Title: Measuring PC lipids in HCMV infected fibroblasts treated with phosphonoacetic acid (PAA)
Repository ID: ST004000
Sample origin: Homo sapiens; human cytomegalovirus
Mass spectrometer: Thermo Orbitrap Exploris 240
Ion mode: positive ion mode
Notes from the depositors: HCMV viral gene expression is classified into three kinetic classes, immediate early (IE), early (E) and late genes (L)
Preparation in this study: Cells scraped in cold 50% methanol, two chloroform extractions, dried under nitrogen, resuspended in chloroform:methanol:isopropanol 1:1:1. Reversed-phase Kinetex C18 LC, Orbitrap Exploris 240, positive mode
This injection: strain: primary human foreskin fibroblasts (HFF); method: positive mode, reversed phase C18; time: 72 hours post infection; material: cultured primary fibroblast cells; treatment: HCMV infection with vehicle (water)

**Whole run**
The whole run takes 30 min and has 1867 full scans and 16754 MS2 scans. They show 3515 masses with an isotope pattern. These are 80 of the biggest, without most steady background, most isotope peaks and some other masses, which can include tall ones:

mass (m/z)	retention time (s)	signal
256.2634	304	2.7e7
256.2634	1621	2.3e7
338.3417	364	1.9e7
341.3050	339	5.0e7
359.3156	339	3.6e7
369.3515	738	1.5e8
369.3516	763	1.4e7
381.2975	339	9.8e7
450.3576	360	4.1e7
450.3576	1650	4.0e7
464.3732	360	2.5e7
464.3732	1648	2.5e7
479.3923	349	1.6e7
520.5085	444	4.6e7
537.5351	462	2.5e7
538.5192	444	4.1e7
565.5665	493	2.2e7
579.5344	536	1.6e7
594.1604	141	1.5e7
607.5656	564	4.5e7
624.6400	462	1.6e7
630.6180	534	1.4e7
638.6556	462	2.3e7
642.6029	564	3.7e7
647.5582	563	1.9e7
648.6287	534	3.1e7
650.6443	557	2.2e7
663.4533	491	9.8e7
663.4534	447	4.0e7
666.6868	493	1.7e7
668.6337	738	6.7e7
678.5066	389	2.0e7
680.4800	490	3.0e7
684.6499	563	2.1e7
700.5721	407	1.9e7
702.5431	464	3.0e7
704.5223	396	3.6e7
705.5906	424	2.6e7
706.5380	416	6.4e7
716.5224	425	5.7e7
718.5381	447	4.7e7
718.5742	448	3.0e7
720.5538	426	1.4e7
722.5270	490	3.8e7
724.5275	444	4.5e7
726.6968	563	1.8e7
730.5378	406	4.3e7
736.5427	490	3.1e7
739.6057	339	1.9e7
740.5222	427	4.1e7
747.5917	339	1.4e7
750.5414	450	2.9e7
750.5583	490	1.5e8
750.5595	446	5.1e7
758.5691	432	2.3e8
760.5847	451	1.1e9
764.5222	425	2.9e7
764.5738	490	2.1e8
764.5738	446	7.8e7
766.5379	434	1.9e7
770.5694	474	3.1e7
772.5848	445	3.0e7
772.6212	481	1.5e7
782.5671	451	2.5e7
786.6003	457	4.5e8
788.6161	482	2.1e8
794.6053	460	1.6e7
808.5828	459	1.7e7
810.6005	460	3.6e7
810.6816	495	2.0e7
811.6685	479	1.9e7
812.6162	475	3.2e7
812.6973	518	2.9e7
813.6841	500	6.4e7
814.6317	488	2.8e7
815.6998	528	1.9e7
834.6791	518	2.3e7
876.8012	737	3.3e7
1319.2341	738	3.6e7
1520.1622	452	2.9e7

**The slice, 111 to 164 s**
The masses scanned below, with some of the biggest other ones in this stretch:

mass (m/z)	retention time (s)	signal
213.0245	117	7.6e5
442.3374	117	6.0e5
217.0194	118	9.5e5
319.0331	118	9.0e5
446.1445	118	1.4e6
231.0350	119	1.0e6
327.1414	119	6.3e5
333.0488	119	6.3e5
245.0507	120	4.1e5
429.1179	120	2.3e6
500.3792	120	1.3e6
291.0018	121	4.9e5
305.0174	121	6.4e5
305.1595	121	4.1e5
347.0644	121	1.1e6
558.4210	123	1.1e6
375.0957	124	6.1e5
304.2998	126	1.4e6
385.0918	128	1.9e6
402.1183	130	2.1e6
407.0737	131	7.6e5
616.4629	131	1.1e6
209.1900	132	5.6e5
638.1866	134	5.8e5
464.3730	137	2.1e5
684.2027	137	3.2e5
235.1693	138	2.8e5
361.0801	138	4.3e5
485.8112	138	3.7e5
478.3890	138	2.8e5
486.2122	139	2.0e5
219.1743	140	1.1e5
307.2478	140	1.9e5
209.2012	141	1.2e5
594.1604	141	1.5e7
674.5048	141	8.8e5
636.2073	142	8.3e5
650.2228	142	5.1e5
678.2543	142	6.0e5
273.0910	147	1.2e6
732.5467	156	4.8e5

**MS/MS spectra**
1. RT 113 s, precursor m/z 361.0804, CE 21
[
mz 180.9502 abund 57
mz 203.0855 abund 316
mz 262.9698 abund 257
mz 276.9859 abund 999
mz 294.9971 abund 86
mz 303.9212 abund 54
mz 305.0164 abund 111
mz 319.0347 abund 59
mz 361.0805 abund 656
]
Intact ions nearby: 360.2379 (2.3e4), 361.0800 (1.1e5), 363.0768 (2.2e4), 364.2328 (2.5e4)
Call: Reads as metal adduct ion. (p = 0.65)

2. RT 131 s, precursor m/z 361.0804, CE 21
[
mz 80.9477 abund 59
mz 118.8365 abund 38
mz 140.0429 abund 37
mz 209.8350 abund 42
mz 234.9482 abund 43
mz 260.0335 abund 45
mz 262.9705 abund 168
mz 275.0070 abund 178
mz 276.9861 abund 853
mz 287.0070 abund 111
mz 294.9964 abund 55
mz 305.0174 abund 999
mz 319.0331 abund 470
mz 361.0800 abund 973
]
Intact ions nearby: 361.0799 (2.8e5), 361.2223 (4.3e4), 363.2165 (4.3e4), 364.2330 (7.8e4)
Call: Reads as metal adduct ion. (p = 0.75)

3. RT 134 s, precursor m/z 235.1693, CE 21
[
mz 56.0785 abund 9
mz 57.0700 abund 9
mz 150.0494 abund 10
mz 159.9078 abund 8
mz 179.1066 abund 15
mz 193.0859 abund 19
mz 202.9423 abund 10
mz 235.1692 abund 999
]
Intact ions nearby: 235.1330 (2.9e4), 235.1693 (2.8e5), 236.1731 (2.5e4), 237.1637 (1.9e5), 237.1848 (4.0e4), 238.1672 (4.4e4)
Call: Ion formula probably C15H23O2+. This scan alone may not settle the call.

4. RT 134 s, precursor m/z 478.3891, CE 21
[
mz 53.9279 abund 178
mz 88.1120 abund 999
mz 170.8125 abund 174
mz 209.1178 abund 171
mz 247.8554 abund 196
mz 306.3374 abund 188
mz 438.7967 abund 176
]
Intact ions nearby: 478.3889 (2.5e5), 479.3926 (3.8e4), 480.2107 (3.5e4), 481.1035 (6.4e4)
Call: Ion formula probably C29H52NO4+. (p = 0.68). Likely class: Steroids and steroid derivatives.
Peak assignments: 209.1178 = C12H17O3+; 88.1120 = C5H14N+

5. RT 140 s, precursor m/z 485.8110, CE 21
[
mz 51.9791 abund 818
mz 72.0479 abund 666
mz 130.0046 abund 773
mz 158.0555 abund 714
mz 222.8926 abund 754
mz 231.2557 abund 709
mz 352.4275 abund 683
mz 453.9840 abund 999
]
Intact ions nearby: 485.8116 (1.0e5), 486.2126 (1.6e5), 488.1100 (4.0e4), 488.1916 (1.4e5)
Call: Reads as inorganic or metal-containing ion. This scan alone may not settle the call. (p = 0.78) The spectrum may be mixed.

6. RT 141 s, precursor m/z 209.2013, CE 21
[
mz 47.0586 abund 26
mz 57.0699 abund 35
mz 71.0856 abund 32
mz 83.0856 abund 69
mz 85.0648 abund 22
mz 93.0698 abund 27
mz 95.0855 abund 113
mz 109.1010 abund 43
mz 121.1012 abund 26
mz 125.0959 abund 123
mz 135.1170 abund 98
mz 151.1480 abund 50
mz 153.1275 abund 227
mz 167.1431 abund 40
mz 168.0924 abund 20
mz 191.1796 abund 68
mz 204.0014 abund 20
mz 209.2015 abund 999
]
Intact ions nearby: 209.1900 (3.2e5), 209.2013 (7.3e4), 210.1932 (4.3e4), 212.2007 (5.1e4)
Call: Formula: undetermined. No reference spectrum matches. The spectrum may be mixed.

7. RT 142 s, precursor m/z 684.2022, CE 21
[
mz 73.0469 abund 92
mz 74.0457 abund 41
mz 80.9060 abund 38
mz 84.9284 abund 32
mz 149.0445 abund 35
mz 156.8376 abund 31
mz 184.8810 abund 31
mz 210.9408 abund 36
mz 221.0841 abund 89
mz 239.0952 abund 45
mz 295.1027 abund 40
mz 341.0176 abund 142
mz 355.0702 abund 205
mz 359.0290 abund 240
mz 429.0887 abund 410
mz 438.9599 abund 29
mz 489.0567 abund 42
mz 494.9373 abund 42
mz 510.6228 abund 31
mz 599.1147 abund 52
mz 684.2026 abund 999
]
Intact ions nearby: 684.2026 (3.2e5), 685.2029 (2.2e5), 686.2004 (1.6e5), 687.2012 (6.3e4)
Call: Reads as siloxane background ion. (p = 0.95)

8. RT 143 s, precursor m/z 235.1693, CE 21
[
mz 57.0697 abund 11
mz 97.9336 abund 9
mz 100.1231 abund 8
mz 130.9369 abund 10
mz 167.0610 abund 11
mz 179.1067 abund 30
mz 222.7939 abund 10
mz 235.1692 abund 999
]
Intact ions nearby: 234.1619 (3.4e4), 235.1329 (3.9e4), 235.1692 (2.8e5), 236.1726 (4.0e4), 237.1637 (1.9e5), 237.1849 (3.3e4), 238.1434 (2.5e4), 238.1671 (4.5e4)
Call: Ion formula probably C15H23O2+.

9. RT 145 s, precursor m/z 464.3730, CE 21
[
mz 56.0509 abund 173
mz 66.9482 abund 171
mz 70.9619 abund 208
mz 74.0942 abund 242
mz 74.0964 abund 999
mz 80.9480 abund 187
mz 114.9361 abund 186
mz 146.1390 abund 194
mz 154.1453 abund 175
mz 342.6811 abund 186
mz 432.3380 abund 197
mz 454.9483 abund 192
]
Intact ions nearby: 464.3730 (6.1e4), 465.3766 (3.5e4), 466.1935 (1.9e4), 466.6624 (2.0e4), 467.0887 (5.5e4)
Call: Ion formula probably C28H50NO4+. This scan alone may not settle the call. Some main peaks are unassigned, so the spectrum may be mixed.

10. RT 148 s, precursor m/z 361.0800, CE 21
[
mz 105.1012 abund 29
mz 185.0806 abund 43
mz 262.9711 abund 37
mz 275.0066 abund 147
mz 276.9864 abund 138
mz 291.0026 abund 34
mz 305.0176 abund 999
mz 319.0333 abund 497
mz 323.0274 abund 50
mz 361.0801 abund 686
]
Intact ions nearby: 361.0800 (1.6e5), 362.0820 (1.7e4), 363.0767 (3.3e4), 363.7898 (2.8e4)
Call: Reads as metal adduct ion. (p = 0.75)

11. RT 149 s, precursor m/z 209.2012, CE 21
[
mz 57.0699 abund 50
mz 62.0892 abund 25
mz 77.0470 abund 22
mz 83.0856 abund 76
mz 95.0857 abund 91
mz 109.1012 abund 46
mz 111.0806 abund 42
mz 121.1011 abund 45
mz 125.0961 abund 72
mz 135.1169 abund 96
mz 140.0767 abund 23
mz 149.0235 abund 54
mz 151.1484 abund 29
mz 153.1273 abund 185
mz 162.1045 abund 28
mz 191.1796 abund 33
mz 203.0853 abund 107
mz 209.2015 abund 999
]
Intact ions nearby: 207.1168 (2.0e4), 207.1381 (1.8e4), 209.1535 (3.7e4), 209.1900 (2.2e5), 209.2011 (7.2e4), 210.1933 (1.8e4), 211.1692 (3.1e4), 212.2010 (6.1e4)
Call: Formula: undetermined. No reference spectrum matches. The spectrum may be mixed.

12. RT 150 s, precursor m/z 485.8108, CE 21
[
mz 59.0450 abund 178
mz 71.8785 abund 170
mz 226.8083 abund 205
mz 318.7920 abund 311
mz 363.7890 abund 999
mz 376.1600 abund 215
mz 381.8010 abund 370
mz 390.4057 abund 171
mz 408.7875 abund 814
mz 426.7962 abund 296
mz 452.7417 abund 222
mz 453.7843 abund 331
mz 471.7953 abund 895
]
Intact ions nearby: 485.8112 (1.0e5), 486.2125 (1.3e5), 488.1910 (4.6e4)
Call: Reads as inorganic or metal-containing ion. (p = 0.80) The spectrum may be mixed.

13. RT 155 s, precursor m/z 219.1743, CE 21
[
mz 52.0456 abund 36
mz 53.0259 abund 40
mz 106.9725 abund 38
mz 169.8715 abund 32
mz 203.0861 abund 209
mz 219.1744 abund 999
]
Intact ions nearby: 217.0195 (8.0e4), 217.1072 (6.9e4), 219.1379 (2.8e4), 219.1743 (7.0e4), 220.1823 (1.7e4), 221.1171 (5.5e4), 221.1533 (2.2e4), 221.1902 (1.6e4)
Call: Ion formula probably C15H23O+. This scan alone may not settle the call.

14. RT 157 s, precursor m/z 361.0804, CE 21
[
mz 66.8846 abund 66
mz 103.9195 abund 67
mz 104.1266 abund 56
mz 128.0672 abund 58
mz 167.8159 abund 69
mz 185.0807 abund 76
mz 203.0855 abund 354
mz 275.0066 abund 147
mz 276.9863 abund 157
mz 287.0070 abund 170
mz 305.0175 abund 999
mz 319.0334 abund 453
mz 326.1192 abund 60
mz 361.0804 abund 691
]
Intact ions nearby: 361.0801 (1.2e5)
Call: Reads as metal adduct ion. (p = 0.75)

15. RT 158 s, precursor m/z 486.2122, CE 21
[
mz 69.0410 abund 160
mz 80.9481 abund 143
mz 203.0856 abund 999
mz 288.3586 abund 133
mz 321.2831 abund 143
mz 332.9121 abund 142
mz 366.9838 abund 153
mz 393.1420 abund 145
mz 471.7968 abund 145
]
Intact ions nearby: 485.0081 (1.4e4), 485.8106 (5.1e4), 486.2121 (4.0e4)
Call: Tentative formulas, best first: C26H32NO8+ 0.18. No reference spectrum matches. The spectrum may be mixed.

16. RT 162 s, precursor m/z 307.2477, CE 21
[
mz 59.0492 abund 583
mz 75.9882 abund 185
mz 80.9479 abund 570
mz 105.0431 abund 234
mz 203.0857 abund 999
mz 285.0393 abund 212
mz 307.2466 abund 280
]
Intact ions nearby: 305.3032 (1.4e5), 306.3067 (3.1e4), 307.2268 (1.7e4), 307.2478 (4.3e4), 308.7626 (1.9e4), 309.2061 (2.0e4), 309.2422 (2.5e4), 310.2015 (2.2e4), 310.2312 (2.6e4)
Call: Composition C16H35O5+; not identified further. This scan alone may not settle the call. Some main peaks are unassigned, so the spectrum may be mixed.

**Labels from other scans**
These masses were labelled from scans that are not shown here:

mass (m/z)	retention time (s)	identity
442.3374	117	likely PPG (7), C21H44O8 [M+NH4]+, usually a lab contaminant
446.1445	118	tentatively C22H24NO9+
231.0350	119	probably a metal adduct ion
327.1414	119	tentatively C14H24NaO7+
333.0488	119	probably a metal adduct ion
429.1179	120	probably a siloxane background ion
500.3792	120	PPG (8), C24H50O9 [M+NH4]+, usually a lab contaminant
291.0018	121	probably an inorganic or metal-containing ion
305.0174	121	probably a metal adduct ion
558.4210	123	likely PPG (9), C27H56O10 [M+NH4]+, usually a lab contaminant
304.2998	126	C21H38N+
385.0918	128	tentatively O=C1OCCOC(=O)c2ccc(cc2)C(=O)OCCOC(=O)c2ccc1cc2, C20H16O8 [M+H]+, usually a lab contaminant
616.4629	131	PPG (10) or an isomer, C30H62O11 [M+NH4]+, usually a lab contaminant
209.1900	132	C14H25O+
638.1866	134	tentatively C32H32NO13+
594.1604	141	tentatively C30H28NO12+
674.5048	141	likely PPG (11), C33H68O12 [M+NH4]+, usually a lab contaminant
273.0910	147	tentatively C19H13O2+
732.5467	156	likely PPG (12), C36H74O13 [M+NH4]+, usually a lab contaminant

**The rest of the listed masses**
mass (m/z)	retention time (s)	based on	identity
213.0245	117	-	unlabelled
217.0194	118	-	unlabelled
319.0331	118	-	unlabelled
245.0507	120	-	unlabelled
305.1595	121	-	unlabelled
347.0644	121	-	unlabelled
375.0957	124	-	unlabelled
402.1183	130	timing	probably [M+NH4]+ of the molecule that gives 385.0918 (C20H16O8), usually a lab contaminant
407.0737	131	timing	probably [M+Na]+ of the molecule that gives 385.0918 (C20H16O8), usually a lab contaminant
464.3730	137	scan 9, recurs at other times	tentatively C28H50NO4+ (the spectrum may be mixed) (perhaps background, or a peak's tail)
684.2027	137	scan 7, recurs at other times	probably a siloxane background ion (perhaps background, or a peak's tail)
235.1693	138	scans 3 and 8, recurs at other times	tentatively C15H23O2+ (perhaps background, or a peak's tail)
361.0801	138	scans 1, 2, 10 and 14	probably a metal adduct ion
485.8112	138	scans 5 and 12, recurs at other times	probably an inorganic or metal-containing ion (perhaps background, or a peak's tail)
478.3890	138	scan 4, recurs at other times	tentatively C29H52NO4+ (perhaps background, or a peak's tail)
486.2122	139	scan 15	unlabelled
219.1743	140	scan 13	tentatively C15H23O+
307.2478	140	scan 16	probably C16H35O5+ (the spectrum may be mixed)
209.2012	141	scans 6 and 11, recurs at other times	unlabelled (perhaps background, or a peak's tail)
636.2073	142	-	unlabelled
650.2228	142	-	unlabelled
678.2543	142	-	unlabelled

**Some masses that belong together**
- At 128 s, 3 masses probably come from one molecule, tentatively O=C1OCCOC(=O)c2ccc(cc2)C(=O)OCCOC(=O)c2ccc1cc2 (C20H16O8), usually a lab contaminant: 385.0918 [M+H]+, 407.0737 [M+Na]+ and 402.1183 [M+NH4]+.